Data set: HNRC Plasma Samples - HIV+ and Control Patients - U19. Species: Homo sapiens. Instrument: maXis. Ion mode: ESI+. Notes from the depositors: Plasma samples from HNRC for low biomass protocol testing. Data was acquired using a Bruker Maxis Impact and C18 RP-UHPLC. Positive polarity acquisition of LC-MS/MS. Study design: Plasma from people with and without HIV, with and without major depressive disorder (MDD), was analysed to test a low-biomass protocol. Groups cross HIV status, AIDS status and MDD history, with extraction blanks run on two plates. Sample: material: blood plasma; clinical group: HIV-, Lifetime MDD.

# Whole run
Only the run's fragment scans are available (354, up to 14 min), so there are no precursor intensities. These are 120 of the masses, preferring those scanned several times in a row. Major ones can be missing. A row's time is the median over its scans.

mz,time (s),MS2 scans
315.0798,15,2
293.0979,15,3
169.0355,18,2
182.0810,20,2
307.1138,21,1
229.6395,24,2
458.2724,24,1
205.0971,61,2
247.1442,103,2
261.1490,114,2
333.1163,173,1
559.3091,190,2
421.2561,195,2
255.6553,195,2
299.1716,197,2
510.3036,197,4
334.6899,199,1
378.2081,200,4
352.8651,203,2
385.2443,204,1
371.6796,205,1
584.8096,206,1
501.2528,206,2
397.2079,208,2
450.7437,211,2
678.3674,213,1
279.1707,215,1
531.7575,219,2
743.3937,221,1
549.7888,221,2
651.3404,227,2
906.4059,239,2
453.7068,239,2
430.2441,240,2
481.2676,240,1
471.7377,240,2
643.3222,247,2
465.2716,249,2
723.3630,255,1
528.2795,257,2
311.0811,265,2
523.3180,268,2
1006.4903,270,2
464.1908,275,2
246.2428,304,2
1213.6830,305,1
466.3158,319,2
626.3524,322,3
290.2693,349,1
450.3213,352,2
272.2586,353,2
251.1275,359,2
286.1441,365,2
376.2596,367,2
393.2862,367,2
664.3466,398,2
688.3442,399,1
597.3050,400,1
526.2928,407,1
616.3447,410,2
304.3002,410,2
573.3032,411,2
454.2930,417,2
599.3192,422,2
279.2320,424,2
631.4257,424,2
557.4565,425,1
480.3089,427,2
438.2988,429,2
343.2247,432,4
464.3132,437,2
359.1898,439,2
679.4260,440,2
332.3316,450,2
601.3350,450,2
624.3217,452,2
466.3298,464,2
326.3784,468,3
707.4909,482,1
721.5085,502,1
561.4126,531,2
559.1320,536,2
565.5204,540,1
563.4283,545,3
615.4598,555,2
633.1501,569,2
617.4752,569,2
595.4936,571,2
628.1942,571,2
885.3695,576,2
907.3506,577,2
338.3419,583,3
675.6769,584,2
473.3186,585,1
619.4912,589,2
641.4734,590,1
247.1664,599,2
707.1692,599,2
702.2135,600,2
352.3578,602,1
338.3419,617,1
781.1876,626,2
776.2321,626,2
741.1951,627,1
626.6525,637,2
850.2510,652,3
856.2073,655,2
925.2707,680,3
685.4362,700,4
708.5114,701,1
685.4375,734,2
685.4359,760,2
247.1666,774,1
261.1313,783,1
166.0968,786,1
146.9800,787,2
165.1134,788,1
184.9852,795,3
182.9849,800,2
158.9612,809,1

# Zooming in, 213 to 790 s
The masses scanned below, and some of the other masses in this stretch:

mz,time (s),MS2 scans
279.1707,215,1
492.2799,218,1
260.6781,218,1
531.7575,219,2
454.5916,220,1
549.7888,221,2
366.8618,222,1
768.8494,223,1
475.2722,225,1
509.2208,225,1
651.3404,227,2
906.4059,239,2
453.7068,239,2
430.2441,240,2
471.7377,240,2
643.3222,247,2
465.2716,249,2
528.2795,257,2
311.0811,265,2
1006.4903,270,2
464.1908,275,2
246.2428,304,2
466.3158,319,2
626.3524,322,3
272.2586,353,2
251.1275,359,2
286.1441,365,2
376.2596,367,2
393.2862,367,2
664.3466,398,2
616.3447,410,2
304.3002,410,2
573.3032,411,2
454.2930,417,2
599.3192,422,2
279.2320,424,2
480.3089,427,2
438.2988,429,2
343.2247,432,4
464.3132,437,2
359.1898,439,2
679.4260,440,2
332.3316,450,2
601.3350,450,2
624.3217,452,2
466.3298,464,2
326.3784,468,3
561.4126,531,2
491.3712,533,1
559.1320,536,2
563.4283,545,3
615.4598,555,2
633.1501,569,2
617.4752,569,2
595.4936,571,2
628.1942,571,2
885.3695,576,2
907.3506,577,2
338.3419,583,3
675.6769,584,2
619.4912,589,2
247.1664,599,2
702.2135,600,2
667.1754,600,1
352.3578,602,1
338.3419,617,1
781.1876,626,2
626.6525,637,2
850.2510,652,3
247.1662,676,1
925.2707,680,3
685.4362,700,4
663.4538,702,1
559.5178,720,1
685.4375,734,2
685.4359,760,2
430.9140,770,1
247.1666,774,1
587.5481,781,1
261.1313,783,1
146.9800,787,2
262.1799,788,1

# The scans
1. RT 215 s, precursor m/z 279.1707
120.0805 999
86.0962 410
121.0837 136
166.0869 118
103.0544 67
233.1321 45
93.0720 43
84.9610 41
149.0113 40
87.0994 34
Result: [M+H]+ of C15H22N2O3; a weak lead is H-Phe-Leu-OH, CC(C)CC(NC(=O)C(N)Cc1ccccc1)C(=O)O or something close to it. Estimated probability 0.54.
Assigned peaks: 86.0962 C5H12N+ | 103.0544 C8H7+ | 120.0805 C8H10N+ | 166.0869 C9H12NO2+

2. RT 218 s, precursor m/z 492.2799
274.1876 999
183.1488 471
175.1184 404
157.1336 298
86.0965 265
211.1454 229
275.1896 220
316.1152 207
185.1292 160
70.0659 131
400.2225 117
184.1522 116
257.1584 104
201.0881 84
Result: Fragments with one fitting formula: 157.1336 C8H17N2O+, 86.0965 C5H12N+. Commonly read as 86.0965 (leucine or isoleucine immonium), though other structures fit. No confident formula. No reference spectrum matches.

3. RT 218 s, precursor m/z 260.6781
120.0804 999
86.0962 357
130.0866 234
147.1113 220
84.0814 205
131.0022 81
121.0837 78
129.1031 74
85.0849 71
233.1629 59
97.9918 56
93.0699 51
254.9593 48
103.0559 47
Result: No confident formula. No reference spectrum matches.

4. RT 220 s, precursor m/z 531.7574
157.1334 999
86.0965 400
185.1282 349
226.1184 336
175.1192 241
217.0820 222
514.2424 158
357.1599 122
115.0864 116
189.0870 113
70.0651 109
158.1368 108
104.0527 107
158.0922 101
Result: Fragments with one fitting formula: 158.0922 C6H12N3O2+, 157.1334 C8H17N2O+, 115.0864 C5H11N2O+, 86.0965 C5H12N+, 70.0651 C4H8N+. Commonly read as 86.0965 (leucine or isoleucine immonium), though other structures fit. No confident formula. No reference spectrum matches.

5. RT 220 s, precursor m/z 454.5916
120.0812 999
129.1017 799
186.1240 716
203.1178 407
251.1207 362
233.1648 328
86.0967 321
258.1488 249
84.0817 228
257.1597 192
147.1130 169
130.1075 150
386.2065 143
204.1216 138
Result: Fragments with one fitting formula: 147.1130 C6H15N2O2+, 120.0812 C8H10N+, 86.0967 C5H12N+. Commonly read as 120.0812 (phenylalanine immonium), 86.0967 (leucine or isoleucine immonium), though other structures fit. No confident formula. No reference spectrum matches.

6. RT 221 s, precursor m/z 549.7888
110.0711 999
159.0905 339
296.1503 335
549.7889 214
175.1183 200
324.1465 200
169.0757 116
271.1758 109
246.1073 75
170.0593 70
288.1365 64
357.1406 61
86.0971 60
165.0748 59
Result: Fragments with one fitting formula: 110.0711 C5H8N3+, 86.0971 C5H12N+. Commonly read as 110.0711 (histidine immonium), though other structures fit. No confident formula. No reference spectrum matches.

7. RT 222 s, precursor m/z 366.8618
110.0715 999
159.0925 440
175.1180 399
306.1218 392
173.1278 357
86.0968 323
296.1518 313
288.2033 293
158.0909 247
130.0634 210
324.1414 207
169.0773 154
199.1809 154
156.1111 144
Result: Fragments with one fitting formula: 86.0968 C5H12N+. Commonly read as 86.0968 (leucine or isoleucine immonium), though other structures fit. No confident formula. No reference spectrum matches.

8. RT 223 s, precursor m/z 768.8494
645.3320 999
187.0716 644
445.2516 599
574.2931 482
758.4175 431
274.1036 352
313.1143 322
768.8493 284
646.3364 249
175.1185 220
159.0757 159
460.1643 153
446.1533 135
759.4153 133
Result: Fragments with one fitting formula: 159.0757 C6H11N2O3+. No confident formula. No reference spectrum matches.

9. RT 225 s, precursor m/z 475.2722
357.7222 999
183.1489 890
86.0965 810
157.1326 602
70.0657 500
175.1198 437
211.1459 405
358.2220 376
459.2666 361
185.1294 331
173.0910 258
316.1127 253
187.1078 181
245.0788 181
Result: Fragments with one fitting formula: 86.0965 C5H12N+, 70.0657 C4H8N+. Commonly read as 86.0965 (leucine or isoleucine immonium), 70.0657 (proline immonium), though other structures fit. No confident formula. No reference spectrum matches.

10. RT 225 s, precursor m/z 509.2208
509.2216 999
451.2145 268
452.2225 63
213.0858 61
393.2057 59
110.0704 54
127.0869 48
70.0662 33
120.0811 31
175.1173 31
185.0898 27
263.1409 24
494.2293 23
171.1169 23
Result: Fragments with one fitting formula: 171.1169 C13H15+, 127.0869 C6H11N2O+, 120.0811 C8H10N+. No confident formula. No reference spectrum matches.

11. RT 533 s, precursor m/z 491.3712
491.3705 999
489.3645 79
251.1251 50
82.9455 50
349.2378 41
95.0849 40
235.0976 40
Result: Ion formula probably C28H52NaO5+. This ion alone may not settle the call.

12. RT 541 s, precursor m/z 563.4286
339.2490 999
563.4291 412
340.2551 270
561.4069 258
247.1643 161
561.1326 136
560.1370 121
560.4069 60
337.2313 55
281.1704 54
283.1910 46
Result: Ion C32H60NaO6+, likely [M+Na]+ of C32H60O6; structure open. A better scan would help confirm this. Estimated probability 0.72.
Assigned peaks: 283.1910 C16H27O4+ | 339.2490 C18H36NaO4+ | 563.4291 C32H60NaO6+ (precursor)

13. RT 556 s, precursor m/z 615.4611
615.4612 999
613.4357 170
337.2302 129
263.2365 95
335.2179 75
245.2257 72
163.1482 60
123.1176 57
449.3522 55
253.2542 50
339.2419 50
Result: Ion formula probably C36H64NaO6+. A better scan would help confirm this.

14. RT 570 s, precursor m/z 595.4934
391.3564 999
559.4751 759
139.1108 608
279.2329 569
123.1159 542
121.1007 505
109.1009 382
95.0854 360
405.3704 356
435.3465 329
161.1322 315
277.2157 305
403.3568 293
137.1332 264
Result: Ion formula probably C36H67O6+. Estimated probability 0.89.
Possible structures for C36H66O6 [M+H]+ (probability): 13,24-dioxohexatriacontanedioic acid, O=C(O)CCCCCCCCCCCC(=O)CCCCCCCCCCC(=O)CCCCCCCCCCCC(=O)O 4% | CCCCCCC(O)CC=CCCCCCCC(C(=O)O)C(=CCCCCCCCCO)CCCCCCCC(=O)O 3% | not listed 93%
Assigned peaks: 95.0854 C7H11+ | 109.1009 C8H13+ | 121.1007 C9H13+ | 123.1159 C9H15+ | 137.1332 C10H17+ | 139.1108 C9H15O+ | 161.1322 C12H17+ | 277.2157 C18H29O2+ | 279.2329 C18H31O2+ | 391.3564 C26H47O2+ | 403.3568 C27H47O2+ | 435.3465 C27H47O4+

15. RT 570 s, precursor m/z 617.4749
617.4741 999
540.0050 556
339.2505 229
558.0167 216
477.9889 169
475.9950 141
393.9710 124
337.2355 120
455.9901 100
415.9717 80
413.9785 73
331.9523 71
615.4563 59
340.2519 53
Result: Ion formula probably C36H66NaO6+. A better scan would help confirm this.

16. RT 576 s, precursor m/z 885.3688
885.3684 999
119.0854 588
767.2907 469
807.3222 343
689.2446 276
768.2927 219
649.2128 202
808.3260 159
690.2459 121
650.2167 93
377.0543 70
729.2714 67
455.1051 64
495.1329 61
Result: Neutral losses: C6H6 to 807.3222. Fragments with one fitting formula: 119.0854 C9H11+. No confident formula. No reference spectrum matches.

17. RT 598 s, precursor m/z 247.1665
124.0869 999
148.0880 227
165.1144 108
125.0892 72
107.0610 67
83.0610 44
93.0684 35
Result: Ion formula probably C12H19N6+. Estimated probability 0.74.
Assigned peaks: 83.0610 C4H7N2+ | 107.0610 C6H7N2+ | 124.0869 C6H10N3+

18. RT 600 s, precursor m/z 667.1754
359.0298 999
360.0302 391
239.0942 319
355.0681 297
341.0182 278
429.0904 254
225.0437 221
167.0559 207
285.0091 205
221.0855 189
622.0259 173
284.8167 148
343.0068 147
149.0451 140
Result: Reads as siloxane background ion. Estimated probability 0.95.

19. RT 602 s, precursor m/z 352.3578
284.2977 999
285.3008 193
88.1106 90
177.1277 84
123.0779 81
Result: Ion formula probably C23H46NO+. A better scan would help confirm this. Some main peaks are unassigned, so the spectrum may be mixed.

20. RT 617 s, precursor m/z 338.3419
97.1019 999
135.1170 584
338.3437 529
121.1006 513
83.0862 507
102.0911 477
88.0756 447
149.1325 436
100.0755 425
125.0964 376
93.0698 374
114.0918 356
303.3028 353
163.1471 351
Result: Fragments with one fitting formula: 135.1170 C10H15+, 125.0964 C8H13O+, 121.1006 C9H13+, 114.0918 C6H12NO+, 102.0911 C5H12NO+, 100.0755 C5H10NO+, 93.0698 C7H9+, 88.0756 C4H10NO+. No confident formula. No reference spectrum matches.

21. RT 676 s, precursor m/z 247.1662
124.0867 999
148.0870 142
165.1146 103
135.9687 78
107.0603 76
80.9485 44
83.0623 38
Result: Ion formula probably C12H19N6+. Estimated probability 0.74.
Assigned peaks: 107.0603 C6H7N2+ | 124.0867 C6H10N3+ | 148.0870 C8H10N3+ loss of C4H9N3

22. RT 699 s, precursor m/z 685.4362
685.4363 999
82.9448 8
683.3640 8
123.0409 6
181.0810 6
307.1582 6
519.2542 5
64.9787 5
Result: Ion formula probably C42H63NaO4P+. This ion alone may not settle the call.

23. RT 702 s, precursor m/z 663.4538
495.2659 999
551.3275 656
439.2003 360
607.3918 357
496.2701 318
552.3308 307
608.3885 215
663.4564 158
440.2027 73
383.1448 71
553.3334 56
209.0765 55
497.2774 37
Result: Putatively Tris(2,4-di-tert-butylphenyl)phosphate (C42H63O4P, [M+H]+): c1cc(OP(=O)(Oc2ccc(C(C)(C)C)cc2C(C)(C)C)Oc2ccc(C(C)(C)C)cc2C(C)(C)C)c(C(C)(C)C)cc1C(C)(C)C.
Assigned peaks: 495.2659 C30H40O4P+ | 551.3275 C34H48O4P+ | 607.3918 C38H56O4P+ loss of C4H8 | 663.4564 C42H64O4P+ (precursor)

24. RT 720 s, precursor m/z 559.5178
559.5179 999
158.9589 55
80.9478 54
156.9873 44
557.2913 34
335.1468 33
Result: Reads as inorganic or metal-containing ion. Estimated probability 0.65.

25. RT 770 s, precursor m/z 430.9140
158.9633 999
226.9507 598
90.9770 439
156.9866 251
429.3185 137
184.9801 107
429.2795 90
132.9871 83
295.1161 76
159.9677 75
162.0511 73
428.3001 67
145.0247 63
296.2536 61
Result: Reads as salt cluster ion. Estimated probability 0.84.

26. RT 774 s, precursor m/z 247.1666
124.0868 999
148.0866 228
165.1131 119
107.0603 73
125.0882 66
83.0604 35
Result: Ion formula probably C12H19N6+. Estimated probability 0.74.
Assigned peaks: 107.0603 C6H7N2+ | 124.0868 C6H10N3+ | 148.0866 C8H10N3+ loss of C4H9N3 | 165.1131 C8H13N4+ loss of C4H6N2

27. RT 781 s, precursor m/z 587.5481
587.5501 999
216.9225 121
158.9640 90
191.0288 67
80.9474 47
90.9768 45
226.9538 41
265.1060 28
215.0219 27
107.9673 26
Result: Reads as inorganic or metal-containing ion. Estimated probability 0.80.

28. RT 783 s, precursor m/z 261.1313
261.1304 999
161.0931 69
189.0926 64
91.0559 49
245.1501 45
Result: Ion formula probably C10H22NaO6+.

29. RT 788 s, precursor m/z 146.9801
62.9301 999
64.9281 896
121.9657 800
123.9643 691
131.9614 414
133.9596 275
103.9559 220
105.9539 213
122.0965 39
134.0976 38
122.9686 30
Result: Reads as inorganic or metal-containing ion. Estimated probability 0.80.

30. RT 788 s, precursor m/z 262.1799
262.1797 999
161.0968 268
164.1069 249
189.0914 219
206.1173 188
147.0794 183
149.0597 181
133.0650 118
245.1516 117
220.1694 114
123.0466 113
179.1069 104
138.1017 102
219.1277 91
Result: Composition C16H24NO2+; not identified further. A better scan would help confirm this. Estimated probability 0.97.
Assigned peaks: 133.0650 C9H9O+ | 147.0794 C10H11O+ | 149.0597 C9H9O2+ | 161.0968 C11H13O+ | 164.1069 C10H14NO+ loss of C6H10O | 179.1069 C11H15O2+ loss of C5H9N | 189.0914 C12H13O2+ loss of C4H11N | 206.1173 C12H16NO2+ loss of C4H8 | 220.1694 C14H22NO+ loss of C2H2O | 262.1797 C16H24NO2+ (precursor)

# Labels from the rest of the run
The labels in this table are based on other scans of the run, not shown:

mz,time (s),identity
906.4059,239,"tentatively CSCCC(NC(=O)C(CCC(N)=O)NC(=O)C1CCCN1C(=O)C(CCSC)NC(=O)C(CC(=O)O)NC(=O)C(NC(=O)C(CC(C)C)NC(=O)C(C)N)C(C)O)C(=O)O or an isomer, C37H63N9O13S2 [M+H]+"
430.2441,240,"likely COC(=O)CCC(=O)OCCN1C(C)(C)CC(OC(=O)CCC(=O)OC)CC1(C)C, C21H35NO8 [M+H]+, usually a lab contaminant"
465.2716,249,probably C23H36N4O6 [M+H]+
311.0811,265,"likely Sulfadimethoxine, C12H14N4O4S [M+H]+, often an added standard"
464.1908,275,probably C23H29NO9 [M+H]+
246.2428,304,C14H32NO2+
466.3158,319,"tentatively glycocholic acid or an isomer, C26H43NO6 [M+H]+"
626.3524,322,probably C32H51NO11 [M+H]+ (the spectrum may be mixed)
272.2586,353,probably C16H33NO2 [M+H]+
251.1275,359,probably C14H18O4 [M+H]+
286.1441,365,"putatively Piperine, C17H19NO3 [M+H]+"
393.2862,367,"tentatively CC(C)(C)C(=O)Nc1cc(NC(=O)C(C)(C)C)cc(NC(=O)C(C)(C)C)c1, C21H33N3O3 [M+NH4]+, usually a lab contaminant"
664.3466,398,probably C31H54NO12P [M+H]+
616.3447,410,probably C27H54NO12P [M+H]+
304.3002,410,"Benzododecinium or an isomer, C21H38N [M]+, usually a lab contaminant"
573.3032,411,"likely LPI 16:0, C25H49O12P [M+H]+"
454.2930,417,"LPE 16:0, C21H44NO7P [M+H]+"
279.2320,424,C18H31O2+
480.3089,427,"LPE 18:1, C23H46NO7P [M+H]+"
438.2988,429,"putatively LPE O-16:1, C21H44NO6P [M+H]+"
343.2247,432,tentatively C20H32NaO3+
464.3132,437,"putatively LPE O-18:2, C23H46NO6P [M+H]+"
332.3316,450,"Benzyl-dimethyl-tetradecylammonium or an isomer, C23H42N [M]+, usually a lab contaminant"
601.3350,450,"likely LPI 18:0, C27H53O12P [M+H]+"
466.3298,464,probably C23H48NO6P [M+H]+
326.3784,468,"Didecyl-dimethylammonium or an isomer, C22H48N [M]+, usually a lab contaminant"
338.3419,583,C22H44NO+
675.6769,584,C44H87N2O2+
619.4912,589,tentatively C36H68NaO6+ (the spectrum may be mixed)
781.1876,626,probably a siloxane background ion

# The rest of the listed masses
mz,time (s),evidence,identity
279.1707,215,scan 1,"tentatively H-Phe-Leu-OH or an isomer, C15H22N2O3 [M+H]+"
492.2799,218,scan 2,not assigned
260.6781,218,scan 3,not assigned
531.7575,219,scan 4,not assigned
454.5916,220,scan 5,not assigned
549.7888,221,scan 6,not assigned
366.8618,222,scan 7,not assigned
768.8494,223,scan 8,not assigned
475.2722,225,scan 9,not assigned
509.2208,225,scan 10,not assigned
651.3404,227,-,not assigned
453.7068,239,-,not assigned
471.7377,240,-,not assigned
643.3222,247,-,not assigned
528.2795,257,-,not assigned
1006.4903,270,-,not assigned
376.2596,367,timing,"probably [M+H]+ of the molecule that gives 393.2862 (C21H33N3O3), usually a lab contaminant"
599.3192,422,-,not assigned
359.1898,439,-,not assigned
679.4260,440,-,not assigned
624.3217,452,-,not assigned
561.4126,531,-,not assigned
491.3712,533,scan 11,tentatively C28H52NaO5+
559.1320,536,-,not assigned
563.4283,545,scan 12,probably C32H60O6 [M+Na]+
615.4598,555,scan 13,tentatively C36H64NaO6+
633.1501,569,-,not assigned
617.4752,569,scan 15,tentatively C36H66NaO6+
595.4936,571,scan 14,tentatively C36H67O6+
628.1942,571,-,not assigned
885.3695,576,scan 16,not assigned
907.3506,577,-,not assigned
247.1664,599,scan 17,tentatively C12H19N6+
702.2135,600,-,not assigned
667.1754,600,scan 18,probably a siloxane background ion
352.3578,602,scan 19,tentatively C23H46NO+ (the spectrum may be mixed)
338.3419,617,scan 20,not assigned
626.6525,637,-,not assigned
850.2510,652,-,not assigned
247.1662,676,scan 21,tentatively C12H19N6+
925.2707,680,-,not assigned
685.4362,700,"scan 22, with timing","probably [M+Na]+ of the molecule that gives 663.4538 (putatively Tris(2,4-di-tert-butylphenyl)phosphate), usually a lab contaminant"
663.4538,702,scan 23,"putatively Tris(2,4-di-tert-butylphenyl)phosphate, C42H63O4P [M+H]+, usually a lab contaminant"
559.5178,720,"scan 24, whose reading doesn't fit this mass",not assigned
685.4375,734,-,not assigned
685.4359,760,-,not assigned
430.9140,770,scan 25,probably a salt cluster ion
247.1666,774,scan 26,tentatively C12H19N6+
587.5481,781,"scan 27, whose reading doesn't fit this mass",not assigned
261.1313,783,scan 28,tentatively C10H22NaO6+
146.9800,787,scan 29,probably an inorganic or metal-containing ion
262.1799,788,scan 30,probably C16H24NO2+

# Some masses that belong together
- At 367 s, 2 masses probably come from one molecule, tentatively CC(C)(C)C(=O)Nc1cc(NC(=O)C(C)(C)C)cc(NC(=O)C(C)(C)C)c1 (C21H33N3O3), usually a lab contaminant: 393.2862 [M+NH4]+ and 376.2596 [M+H]+.
- At 702 s, 2 masses probably come from one molecule, putatively Tris(2,4-di-tert-butylphenyl)phosphate (C42H63O4P), usually a lab contaminant: 663.4538 [M+H]+ and 685.4362 [M+Na]+.